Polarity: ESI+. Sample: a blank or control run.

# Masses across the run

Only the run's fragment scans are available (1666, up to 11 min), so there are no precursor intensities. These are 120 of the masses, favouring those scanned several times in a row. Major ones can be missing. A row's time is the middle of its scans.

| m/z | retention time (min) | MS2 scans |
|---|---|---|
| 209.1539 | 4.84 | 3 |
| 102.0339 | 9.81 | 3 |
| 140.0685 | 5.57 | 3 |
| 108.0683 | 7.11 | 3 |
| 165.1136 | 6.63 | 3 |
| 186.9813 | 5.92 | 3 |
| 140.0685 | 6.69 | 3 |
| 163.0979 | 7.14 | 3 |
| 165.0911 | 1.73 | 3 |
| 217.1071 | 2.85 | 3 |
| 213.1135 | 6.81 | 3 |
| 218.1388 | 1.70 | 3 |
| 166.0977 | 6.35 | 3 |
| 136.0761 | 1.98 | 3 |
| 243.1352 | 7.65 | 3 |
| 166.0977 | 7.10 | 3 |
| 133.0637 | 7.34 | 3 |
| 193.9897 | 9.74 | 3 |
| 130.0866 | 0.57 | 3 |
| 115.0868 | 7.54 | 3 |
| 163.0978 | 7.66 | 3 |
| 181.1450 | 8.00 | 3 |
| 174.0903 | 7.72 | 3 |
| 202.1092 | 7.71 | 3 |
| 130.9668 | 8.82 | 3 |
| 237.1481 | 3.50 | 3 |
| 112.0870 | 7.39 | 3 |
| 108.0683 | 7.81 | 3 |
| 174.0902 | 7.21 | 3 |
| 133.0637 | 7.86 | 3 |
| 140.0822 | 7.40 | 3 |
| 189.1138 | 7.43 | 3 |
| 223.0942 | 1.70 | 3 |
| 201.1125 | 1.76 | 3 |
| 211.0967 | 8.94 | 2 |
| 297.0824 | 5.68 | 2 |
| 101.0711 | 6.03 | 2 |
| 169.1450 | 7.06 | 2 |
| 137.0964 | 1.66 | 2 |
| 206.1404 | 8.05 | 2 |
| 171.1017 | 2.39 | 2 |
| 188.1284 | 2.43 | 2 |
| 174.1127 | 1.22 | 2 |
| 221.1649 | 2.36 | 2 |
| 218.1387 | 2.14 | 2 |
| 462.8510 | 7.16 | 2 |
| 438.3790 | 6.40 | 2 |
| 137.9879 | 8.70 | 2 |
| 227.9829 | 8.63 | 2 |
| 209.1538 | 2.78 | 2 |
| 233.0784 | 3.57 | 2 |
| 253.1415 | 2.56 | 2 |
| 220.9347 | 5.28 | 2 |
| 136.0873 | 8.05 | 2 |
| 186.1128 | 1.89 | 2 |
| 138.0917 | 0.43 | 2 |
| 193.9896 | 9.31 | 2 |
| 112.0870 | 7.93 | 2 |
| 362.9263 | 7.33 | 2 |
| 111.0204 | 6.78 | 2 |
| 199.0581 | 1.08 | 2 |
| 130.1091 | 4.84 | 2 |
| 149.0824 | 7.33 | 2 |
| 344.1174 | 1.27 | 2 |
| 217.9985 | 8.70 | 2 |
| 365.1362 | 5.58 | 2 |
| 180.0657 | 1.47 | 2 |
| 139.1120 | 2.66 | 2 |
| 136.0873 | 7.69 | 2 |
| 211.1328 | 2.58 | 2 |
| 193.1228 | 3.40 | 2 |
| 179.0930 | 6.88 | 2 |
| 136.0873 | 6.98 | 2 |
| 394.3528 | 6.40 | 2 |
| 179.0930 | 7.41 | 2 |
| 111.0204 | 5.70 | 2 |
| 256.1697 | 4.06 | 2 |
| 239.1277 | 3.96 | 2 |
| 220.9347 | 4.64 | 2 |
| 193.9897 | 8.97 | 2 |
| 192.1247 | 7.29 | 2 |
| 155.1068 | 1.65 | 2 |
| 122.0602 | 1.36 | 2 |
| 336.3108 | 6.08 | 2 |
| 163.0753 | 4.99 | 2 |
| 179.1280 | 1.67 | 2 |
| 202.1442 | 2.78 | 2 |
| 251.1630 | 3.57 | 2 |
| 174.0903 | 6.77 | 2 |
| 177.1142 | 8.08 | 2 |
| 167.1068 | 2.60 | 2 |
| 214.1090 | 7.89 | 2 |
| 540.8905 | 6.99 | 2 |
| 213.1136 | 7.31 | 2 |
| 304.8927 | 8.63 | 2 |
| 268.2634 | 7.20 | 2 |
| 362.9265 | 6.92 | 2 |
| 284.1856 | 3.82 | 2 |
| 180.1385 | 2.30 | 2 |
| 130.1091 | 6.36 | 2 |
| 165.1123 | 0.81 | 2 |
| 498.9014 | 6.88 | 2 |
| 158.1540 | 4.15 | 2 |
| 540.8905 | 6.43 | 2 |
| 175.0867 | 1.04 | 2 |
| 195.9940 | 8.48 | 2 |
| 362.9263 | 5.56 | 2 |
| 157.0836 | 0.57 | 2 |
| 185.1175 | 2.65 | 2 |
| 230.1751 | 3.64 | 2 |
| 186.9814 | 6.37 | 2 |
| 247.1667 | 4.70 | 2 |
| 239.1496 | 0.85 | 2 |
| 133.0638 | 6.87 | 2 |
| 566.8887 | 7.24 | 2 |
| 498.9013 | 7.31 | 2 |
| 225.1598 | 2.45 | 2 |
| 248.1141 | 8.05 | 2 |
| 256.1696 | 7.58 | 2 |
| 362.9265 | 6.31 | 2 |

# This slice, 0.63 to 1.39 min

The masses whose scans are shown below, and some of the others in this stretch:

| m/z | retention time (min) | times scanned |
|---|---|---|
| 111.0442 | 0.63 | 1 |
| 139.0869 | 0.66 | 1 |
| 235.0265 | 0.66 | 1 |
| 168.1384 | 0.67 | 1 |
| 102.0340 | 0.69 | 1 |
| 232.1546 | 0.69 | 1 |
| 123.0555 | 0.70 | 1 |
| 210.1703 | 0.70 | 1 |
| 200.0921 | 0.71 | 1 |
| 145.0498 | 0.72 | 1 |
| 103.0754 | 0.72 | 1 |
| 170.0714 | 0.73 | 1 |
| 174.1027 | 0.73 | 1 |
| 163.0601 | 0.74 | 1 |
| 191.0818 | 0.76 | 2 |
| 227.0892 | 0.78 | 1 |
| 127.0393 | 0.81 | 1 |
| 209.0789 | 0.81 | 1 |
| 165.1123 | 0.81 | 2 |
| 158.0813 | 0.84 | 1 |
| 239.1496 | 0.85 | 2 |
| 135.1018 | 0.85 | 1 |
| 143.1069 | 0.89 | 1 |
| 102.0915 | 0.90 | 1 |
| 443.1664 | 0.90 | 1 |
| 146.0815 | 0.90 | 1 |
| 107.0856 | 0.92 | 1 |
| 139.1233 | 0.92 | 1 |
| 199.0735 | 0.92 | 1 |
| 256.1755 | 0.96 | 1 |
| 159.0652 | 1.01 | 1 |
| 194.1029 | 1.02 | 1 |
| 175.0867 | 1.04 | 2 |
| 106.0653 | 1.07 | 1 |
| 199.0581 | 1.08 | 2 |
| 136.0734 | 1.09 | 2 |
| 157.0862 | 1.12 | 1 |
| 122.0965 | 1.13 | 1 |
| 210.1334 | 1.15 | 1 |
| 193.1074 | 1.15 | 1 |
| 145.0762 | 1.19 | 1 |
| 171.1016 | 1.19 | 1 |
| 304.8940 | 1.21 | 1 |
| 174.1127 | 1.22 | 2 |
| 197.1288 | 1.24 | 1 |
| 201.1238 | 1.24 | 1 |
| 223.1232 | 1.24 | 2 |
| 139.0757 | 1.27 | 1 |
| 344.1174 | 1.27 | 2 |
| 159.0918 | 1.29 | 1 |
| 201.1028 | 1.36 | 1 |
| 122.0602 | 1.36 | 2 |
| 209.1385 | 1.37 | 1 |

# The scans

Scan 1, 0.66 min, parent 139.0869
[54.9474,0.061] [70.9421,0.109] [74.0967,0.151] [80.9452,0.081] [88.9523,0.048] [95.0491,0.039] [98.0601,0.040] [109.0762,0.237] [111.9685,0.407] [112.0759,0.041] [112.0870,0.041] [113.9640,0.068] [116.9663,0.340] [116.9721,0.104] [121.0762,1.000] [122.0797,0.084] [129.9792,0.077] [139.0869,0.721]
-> Likely formula C7H10N2O ([M+H]+, ion C7H11N2O+).
Assigned peaks:
- 109.0762 C6H9N2+ loss of CH2O
- 112.0759 C6H10NO+ loss of HCN
- 121.0762 C7H9N2+ loss of H2O
- 139.0869 C7H11N2O+ precursor
Chance of each structure for C7H10N2O [M+H]+:
- 3-(2-methyl-1H-imidazol-5-yl)prop-2-en-1-ol, Cc1ncc(C=CCO)[nH]1 (8%)
- 3-(5-methyl-1H-imidazol-4-yl)prop-2-en-1-ol, Cc1[nH]cnc1C=CCO (7%)
- not listed (85%)

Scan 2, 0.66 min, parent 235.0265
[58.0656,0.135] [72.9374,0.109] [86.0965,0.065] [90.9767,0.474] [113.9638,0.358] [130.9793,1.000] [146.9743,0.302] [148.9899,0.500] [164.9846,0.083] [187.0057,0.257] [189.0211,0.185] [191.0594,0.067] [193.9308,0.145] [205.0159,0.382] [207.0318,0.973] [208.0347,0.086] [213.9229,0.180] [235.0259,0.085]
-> Reads as iron adduct ion (FeC7H15O5+).

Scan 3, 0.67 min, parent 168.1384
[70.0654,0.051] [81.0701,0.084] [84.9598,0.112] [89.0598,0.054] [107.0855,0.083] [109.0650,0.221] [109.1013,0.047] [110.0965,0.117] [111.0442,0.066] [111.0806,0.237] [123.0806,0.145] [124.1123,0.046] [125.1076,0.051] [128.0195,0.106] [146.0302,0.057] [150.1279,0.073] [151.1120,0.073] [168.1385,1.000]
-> Likely formula C10H17NO ([M+H]+, ion C10H18NO+).
Assigned peaks:
- 70.0654 C4H8N+ loss of C6H10O
- 81.0701 C6H9+ loss of C4H9NO
- 107.0855 C8H11+ loss of C2H7NO
- 109.0650 C7H9O+ loss of C3H9N
- 109.1013 C8H13+ loss of C2H5NO
- 110.0965 C7H12N+ loss of C3H6O
- 111.0806 C7H11O+ loss of C3H7N
- 123.0806 C8H11O+ loss of C2H7N
- 124.1123 C8H14N+ loss of C2H4O
- 150.1279 C10H16N+ loss of H2O
- 151.1120 C10H15O+ loss of NH3
- 168.1385 C10H18NO+ precursor
Chance of each structure:
- Atagabalin, CC1CC(CN)(CC(=O)O)CC1C as [M+H-H2O]+ (6%)
- 1-(2,2,5,5-tetramethyl-1H-pyrrol-3-yl)ethanone, CC(=O)C1=CC(C)(C)NC1(C)C as [M+H]+ (5%)
- 1,3,3-trimethyl-2-azabicyclo[2.2.2]octan-5-one, CC12CCC(C(=O)C1)C(C)(C)N2 as [M+H]+ (4%)
- CC1CNCC2C(C)C(=O)CC12 as [M+H]+ (4%)
- not listed (81%)

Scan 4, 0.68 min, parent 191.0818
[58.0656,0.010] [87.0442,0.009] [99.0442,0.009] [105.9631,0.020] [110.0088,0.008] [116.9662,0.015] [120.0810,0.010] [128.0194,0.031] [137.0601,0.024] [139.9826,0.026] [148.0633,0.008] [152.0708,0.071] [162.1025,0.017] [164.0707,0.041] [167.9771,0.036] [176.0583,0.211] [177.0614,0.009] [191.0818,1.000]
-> Likely formula C10H10N2O2 ([M+H]+, ion C10H11N2O2+). This scan alone may not settle the call.
Assigned peaks:
- 87.0442 C4H7O2+ loss of C6H4N2
- 99.0442 C5H7O2+ loss of C5H4N2
- 120.0810 C8H10N+ loss of C2HNO2
- 137.0601 C8H9O2+ loss of C2H2N2
- 152.0708 C8H10NO2+ loss of C2HN
- 164.0707 C9H10NO2+ loss of HCN
- 176.0583 C9H8N2O2+•
- 191.0818 C10H11N2O2+ precursor

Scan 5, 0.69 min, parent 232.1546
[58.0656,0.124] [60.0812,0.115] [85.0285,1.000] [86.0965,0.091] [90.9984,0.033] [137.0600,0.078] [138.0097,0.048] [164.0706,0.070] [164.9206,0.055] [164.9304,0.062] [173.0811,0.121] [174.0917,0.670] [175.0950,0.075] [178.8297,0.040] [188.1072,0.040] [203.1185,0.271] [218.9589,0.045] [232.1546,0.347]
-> CAR 4:0, C11H21NO4, [M+H]+; acylcarnitine by its class-specific fragments.
Assigned peaks:
- 58.0656 C3H8N+ loss of C8H14O4
- 60.0812 C3H10N+ loss of C8H12O4
- 85.0285 C4H5O2+ loss of C7H17NO2
- 86.0965 C5H12N+ loss of C6H10O4
- 137.0600 C8H9O2+
- 173.0811 C8H13O4+ loss of C3H9N
- 232.1546 C11H22NO4+ precursor

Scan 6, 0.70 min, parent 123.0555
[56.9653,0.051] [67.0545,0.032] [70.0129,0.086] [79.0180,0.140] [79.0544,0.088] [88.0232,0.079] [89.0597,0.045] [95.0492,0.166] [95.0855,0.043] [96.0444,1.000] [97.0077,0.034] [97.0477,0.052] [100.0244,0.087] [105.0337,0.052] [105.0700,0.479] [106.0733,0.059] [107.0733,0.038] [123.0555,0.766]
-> Tentatively Nicotinamide, NC(=O)c1cccnc1 (C6H6N2O, [M+H]+). Likely class: Pyridines and derivatives.
Assigned peaks:
- 79.0180 C5H3O+ loss of CH4N2
- 96.0444 C5H6NO+ loss of HCN
- 123.0555 C6H7N2O+ precursor
Chance of each structure for C6H6N2O [M+H]+:
- Nicotinamide, NC(=O)c1cccnc1 (69%)
- not listed (31%)

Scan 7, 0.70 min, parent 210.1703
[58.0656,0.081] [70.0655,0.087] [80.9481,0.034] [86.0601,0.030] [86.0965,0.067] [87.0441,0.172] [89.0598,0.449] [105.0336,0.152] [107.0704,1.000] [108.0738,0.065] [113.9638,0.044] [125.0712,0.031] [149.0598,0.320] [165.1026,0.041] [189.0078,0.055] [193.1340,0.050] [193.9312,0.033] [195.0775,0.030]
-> Low-mass fragments fit 107.0704 C4H11O3+.

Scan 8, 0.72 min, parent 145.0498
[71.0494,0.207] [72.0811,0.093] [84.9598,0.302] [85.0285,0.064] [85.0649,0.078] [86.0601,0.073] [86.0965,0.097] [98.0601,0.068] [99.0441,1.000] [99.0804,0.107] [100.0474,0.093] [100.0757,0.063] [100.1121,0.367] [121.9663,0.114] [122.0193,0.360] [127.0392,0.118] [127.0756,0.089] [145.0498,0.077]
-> The ion is C6H9O4+.
Assigned peaks:
- 71.0494 C4H7O+ loss of C2H2O3
- 85.0285 C4H5O2+ loss of C2H4O2
- 99.0441 C5H7O2+ loss of CH2O2
- 127.0392 C6H7O3+ loss of H2O
- 145.0498 C6H9O4+ precursor

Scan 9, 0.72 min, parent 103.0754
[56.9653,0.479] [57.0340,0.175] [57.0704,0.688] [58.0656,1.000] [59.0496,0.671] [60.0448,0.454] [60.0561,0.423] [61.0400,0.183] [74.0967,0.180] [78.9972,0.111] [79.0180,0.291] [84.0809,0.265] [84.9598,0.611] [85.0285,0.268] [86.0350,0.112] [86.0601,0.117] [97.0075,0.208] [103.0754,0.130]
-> Mass differences fit CH2O2 to 57.0704, C2H6O to 57.0340. Low-mass fragments fit 60.0448 C2H6NO+, 59.0496 C3H7O+, 58.0656 C3H8N+, 57.0704 C4H9+, 57.0340 C3H5O+.

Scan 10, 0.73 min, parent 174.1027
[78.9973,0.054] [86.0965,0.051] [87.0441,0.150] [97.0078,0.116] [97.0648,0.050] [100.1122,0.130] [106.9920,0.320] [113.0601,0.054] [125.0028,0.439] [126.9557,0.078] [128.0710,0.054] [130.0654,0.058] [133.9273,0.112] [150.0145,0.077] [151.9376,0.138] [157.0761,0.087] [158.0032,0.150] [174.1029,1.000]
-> Best ion formula, uncertain: C10H12N3+. Some main peaks are unassigned, so the spectrum may be mixed.

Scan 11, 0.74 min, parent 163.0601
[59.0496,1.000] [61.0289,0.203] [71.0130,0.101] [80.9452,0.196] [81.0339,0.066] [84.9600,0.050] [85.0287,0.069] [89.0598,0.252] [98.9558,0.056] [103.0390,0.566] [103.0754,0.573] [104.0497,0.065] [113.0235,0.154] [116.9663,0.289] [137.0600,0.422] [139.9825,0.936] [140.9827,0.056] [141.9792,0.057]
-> The ion is C6H11O5+.
Assigned peaks:
- 59.0496 C3H7O+ loss of C3H4O4
- 61.0289 C2H5O2+ loss of C4H6O3
- 71.0130 C3H3O2+ loss of C3H8O3
- 81.0339 C5H5O+
- 85.0287 C4H5O2+ loss of C2H6O3
- 89.0598 C4H9O2+ loss of C2H2O3
- 103.0390 C4H7O3+ loss of C2H4O2
- 113.0235 C5H5O3+

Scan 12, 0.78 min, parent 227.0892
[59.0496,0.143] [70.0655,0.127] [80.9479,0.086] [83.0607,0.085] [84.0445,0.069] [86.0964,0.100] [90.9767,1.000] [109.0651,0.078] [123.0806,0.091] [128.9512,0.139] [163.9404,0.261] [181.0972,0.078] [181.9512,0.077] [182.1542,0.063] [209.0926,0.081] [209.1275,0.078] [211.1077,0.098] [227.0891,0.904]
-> Low-mass fragments fit 84.0445 C4H6NO+, 83.0607 C4H7N2+, 70.0655 C4H8N+, 59.0496 C3H7O+.

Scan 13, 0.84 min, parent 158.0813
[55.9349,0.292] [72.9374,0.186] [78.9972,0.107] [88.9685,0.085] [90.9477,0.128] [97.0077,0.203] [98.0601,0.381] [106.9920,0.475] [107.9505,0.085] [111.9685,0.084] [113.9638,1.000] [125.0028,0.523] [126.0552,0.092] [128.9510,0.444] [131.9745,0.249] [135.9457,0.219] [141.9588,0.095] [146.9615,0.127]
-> Likely formula C7H11NO3 ([M+H]+, ion C7H12NO3+). Some main peaks are unassigned, so the spectrum may be mixed.

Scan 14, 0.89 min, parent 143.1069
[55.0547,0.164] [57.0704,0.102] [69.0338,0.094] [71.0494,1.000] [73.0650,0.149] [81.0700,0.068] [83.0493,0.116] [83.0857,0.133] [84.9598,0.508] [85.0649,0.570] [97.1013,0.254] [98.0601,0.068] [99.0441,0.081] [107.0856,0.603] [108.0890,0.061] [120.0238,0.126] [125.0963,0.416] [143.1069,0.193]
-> Likely formula C8H14O2 ([M+H]+, ion C8H15O2+).
Assigned peaks:
- 55.0547 C4H7+ loss of C4H8O2
- 57.0704 C4H9+ loss of C4H6O2
- 69.0338 C4H5O+ loss of C4H10O
- 71.0494 C4H7O+ loss of C4H8O
- 73.0650 C4H9O+ loss of C4H6O
- 81.0700 C6H9+ loss of C2H6O2
- 83.0493 C5H7O+ loss of C3H8O
- 83.0857 C6H11+ loss of C2H4O2
- 85.0649 C5H9O+ loss of C3H6O
- 97.1013 C7H13+ loss of CH2O2
- 99.0441 C5H7O2+ loss of C3H8
- 107.0856 C8H11+ loss of 2 H2O
- 125.0963 C8H13O+ loss of H2O
- 143.1069 C8H15O2+ precursor

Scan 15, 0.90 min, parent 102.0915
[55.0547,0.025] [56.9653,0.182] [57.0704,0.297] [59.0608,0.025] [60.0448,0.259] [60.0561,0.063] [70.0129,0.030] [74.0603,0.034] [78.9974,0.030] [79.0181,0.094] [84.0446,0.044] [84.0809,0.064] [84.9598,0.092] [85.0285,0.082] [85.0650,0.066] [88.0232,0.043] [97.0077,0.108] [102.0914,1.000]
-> The ion is C5H12NO+.
Assigned peaks:
- 55.0547 C4H7+ loss of CH5NO
- 57.0704 C4H9+ loss of CH3NO
- 60.0448 C2H6NO+ loss of C3H6
- 74.0603 C3H8NO+ loss of C2H4
- 84.0809 C5H10N+ loss of H2O
- 85.0650 C5H9O+ loss of NH3
- 102.0914 C5H12NO+ precursor

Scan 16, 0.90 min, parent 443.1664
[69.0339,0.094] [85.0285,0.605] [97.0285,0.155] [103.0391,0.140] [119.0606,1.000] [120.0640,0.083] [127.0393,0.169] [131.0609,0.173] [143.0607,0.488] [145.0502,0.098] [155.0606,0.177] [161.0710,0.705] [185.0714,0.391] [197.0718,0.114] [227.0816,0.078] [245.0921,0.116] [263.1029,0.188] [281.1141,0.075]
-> Likely formula C19H26N2O10 ([M+H]+, ion C19H27N2O10+).
Assigned peaks:
- 69.0339 C4H5O+
- 85.0285 C4H5O2+
- 97.0285 C5H5O2+
- 103.0391 C4H7O3+
- 119.0606 C7H7N2+
- 127.0393 C6H7O3+
- 131.0609 C8H7N2+
- 143.0607 C9H7N2+
- 145.0502 C6H9O4+
- 155.0606 C10H7N2+
- 161.0710 C9H9N2O+
- 185.0714 C11H9N2O+
- 197.0718 C12H9N2O+
- 227.0816 C13H11N2O2+
- 245.0921 C13H13N2O3+ loss of C6H14O7
- 263.1029 C13H15N2O4+ loss of C6H12O6
- 281.1141 C13H17N2O5+ loss of C6H10O5
Chance of each structure for C19H26N2O10 [M+H]+:
- N#Cc1ccc(NC2OC(CO)C(OC3OC(CO)C(O)C(O)C3O)C(O)C2O)cc1 (in silico) (17%)
- not listed (83%)

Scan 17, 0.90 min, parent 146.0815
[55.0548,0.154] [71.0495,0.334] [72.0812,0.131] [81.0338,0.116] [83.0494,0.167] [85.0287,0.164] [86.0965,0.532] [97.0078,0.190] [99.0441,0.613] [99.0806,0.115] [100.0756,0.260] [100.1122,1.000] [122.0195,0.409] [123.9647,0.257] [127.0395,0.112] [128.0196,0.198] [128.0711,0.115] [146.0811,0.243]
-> Likely formula C6H11NO3 ([M+H]+, ion C6H12NO3+).

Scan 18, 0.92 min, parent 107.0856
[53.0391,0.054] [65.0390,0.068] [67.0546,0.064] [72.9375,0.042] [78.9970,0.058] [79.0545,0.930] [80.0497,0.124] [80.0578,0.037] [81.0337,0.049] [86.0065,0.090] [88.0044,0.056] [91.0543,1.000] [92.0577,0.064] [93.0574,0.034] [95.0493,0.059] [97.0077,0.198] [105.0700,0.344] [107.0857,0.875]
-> Appears at about the same time as scan 14, and together they fit one molecule, C8H14O2, as [M+H]+ there and [M+H-2H2O]+ here. That would make the ion C8H11+.
Assigned peaks:
- 53.0391 C4H5+ loss of C4H6
- 65.0390 C5H5+ loss of C3H6
- 67.0546 C5H7+ loss of C3H4
- 79.0545 C6H7+ loss of C2H4
- 91.0543 C7H7+ loss of CH4
- 107.0857 C8H11+ precursor
Chance of each structure for C8H12O [M+H-H2O]+:
- 2,5-dimethylcyclohexa-2,4-dien-1-ol, CC1=CC=C(C)C(O)C1 (7%)
- 1,5-dimethylcyclohexa-2,4-dien-1-ol, CC1=CC=CC(C)(O)C1 (6%)
- 1,4-dimethylcyclohexa-2,4-dien-1-ol, CC1=CCC(C)(O)C=C1 (5%)
- not listed (82%)

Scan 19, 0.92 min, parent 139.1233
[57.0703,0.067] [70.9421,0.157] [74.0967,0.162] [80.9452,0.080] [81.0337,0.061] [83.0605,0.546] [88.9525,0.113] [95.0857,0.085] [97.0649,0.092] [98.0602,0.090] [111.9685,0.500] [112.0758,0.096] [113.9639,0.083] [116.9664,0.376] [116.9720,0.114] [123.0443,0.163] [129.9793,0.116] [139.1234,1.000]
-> The ion is C8H15N2+. This scan alone may not settle the call.

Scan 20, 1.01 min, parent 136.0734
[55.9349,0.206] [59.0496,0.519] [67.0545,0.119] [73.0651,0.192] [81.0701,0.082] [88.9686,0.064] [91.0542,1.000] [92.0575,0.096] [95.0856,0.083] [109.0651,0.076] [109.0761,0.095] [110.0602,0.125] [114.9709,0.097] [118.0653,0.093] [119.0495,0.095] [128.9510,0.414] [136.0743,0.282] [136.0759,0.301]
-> The ion is C8H10NO+.
Assigned peaks:
- 59.0496 C3H7O+ loss of C5H3N
- 67.0545 C5H7+ loss of C3H3NO
- 81.0701 C6H9+ loss of C2HNO
- 91.0542 C7H7+ loss of CH3NO
- 109.0651 C7H9O+ loss of HCN
- 110.0602 C6H8NO+ loss of C2H2
- 118.0653 C8H8N+ loss of H2O
- 119.0495 C8H7O+ loss of NH3
- 136.0743 C8H10NO+ precursor
- 136.0759 C8H10NO+ precursor

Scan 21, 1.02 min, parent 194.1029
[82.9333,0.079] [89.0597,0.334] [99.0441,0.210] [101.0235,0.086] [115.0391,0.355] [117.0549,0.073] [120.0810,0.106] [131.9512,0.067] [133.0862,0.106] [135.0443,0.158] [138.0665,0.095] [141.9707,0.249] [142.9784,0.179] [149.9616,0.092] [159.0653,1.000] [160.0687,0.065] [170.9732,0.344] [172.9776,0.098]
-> Likely formula C7H12O5 ([M+NH4]+, ion C7H16NO5+).
Assigned peaks:
- 89.0597 C4H9O2+ loss of C3H7NO3
- 99.0441 C5H7O2+
- 101.0235 C4H5O3+
- 115.0391 C5H7O3+
- 117.0549 C5H9O3+ loss of C2H7NO2
- 133.0862 C6H13O3+ loss of CH3NO2
- 159.0653 C7H11O4+ loss of H2O + NH3

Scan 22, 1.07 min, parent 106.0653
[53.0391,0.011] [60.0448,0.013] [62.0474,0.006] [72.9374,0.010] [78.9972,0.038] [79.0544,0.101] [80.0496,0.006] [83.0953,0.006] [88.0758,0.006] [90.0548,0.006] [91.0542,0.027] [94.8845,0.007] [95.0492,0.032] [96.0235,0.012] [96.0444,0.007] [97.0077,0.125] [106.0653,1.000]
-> Best ion formula, uncertain: C7H8N+. May be an in-source fragment.

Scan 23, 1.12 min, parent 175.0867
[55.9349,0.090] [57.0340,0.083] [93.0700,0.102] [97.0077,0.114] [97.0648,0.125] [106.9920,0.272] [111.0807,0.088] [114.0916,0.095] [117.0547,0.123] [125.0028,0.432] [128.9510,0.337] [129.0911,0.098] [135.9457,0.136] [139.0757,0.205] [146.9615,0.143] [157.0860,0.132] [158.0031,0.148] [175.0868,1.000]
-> The ion is C10H11N2O+. This scan alone may not settle the call. Some main peaks are unassigned, so the spectrum may be mixed.

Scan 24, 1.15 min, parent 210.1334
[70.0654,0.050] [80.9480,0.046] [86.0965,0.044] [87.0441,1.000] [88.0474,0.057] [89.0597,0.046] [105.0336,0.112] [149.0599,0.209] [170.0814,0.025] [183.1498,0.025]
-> Likely formula C8H16O5 ([M+NH4]+, ion C8H20NO5+).
Assigned peaks:
- 87.0441 C4H7O2+
- 89.0597 C4H9O2+ loss of C4H11NO3
- 105.0336 C7H5O+
Chance of each structure for C8H16O5 [M+NH4]+:
- 2-[2-(2-hydroxyethoxy)ethoxy]ethyl acetate, CC(=O)OCCOCCOCCO (36%)
- not listed (64%)

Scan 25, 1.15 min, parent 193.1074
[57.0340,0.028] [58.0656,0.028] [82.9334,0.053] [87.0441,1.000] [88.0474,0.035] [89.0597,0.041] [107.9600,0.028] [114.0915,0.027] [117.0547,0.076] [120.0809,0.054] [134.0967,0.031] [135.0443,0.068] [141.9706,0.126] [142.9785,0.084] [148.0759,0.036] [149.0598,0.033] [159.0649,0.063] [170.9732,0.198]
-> Appears at about the same time as scan 24, and together they fit one molecule, C8H16O5, as [M+NH4]+ there and [M+H]+ here. So this ion is probably C8H17O5+.
Assigned peaks:
- 87.0441 C4H7O2+ loss of C4H10O3
- 89.0597 C4H9O2+ loss of C4H8O3
- 117.0547 C5H9O3+ loss of C3H8O2
- 159.0649 C7H11O4+

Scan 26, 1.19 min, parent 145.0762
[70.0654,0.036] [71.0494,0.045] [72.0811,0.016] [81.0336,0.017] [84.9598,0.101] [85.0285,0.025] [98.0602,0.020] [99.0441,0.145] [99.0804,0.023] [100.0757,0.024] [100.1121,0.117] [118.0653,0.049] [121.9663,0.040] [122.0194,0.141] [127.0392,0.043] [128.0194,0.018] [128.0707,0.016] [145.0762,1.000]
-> Best ion formula, uncertain: C9H9N2+. The call may need more than this one scan.

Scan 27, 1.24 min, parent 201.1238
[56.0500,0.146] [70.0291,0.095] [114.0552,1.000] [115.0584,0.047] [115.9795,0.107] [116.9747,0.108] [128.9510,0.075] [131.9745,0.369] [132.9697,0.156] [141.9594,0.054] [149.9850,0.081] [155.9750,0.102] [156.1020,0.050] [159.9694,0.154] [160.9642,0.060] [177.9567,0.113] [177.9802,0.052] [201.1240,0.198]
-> Low-mass fragments fit 114.0552 C5H8NO2+, 70.0291 C3H4NO+, 56.0500 C3H6N+.

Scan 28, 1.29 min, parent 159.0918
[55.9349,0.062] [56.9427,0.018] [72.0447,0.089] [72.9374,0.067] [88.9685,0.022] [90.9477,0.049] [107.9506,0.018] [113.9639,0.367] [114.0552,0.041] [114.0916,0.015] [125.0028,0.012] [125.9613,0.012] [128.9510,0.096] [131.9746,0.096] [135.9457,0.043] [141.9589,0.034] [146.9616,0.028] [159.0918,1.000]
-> Best ion formula, uncertain: C10H11N2+.

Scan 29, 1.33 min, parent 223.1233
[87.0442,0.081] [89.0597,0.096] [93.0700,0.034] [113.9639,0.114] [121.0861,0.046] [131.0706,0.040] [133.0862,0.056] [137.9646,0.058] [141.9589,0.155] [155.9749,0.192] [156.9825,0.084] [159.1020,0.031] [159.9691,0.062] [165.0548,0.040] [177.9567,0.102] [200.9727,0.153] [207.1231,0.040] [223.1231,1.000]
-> Low-mass fragments fit 93.0700 C7H9+.

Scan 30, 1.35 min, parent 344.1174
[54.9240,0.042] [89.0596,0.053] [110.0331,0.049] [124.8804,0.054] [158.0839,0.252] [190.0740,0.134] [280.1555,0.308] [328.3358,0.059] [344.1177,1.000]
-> Likely formula C16H17N5O2S ([M+H]+, ion C16H18N5O2S+).
Assigned peaks:
- 158.0839 C10H10N2+•
- 190.0740 C10H10N2O2+•
- 280.1555 C16H18N5+ loss of O2S
- 344.1177 C16H18N5O2S+ precursor

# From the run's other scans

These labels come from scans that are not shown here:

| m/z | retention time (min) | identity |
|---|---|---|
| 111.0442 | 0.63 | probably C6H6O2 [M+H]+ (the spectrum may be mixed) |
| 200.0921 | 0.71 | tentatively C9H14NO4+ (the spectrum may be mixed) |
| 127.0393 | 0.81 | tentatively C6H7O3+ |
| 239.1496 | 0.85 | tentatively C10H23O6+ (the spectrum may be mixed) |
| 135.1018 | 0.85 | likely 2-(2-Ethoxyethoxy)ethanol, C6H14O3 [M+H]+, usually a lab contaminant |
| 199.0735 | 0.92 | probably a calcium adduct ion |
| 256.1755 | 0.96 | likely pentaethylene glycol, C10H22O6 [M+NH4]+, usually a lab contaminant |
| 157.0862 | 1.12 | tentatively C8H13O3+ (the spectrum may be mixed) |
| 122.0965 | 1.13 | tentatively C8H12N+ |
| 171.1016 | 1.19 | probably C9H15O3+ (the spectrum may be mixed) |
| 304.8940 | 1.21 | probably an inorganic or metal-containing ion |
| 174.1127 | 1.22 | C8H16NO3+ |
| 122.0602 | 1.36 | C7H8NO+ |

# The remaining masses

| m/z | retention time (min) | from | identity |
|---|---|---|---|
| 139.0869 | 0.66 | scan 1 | probably C7H10N2O [M+H]+ |
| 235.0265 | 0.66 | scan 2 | probably an iron adduct ion |
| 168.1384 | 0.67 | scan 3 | probably C10H17NO [M+H]+ |
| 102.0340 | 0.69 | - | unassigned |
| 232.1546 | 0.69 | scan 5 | CAR 4:0, C11H21NO4 [M+H]+ |
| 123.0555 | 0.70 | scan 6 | tentatively Nicotinamide, C6H6N2O [M+H]+ |
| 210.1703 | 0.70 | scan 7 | unassigned |
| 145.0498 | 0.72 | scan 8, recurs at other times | C6H9O4+ (perhaps background, or a peak's tail) |
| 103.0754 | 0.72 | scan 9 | unassigned |
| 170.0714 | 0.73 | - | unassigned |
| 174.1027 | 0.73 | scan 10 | tentatively C10H12N3+ (the spectrum may be mixed) |
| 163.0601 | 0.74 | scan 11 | C6H11O5+ |
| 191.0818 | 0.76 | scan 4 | probably C10H10N2O2 [M+H]+ |
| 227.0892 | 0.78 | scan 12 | unassigned |
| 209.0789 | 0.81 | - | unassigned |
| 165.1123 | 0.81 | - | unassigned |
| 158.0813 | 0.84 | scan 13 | probably C7H11NO3 [M+H]+ (the spectrum may be mixed) |
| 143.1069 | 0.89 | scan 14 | probably C8H14O2 [M+H]+ |
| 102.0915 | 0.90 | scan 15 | C5H12NO+ |
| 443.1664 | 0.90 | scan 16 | probably C19H26N2O10 [M+H]+ |
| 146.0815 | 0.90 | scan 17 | probably C6H11NO3 [M+H]+ |
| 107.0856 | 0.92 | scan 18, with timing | probably [M+H-2H2O]+ of the molecule that gives 143.1069 (C8H14O2) |
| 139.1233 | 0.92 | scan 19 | probably C8H15N2+ |
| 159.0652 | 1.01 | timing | probably [M+H-H2O]+ of the molecule that gives 194.1029 (C7H12O5) |
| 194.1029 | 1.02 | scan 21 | probably C7H12O5 [M+NH4]+ |
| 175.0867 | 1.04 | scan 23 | probably C10H11N2O+ (the spectrum may be mixed) |
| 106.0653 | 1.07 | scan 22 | tentatively C7H8N+ |
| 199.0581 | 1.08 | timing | probably [M+Na]+ of the molecule that gives 194.1029 (C7H12O5) |
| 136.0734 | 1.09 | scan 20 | C8H10NO+ |
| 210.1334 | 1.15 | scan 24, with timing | probably [M+NH4]+ of the molecule that gives 193.1074 (C8H16O5) |
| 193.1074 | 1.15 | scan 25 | probably C8H16O5 [M+H]+ |
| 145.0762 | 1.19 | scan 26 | tentatively C9H9N2+ |
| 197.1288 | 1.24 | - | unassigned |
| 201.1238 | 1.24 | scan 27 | unassigned |
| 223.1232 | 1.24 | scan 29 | unassigned |
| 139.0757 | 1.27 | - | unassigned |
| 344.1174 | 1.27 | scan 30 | probably C16H17N5O2S [M+H]+ |
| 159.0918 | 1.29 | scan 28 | tentatively C10H11N2+ |
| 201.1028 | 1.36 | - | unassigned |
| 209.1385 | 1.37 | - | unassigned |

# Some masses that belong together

- At 0.89 min, 2 masses probably come from one molecule, C8H14O2: 143.1069 [M+H]+ and 107.0856 [M+H-2H2O]+.
- At 1.02 min, 3 masses probably come from one molecule, C7H12O5: 194.1029 [M+NH4]+, 199.0581 [M+Na]+ and 159.0652 [M+H-H2O]+.
- At 1.15 min, 2 masses probably come from one molecule, C8H16O5: 193.1074 [M+H]+ and 210.1334 [M+NH4]+.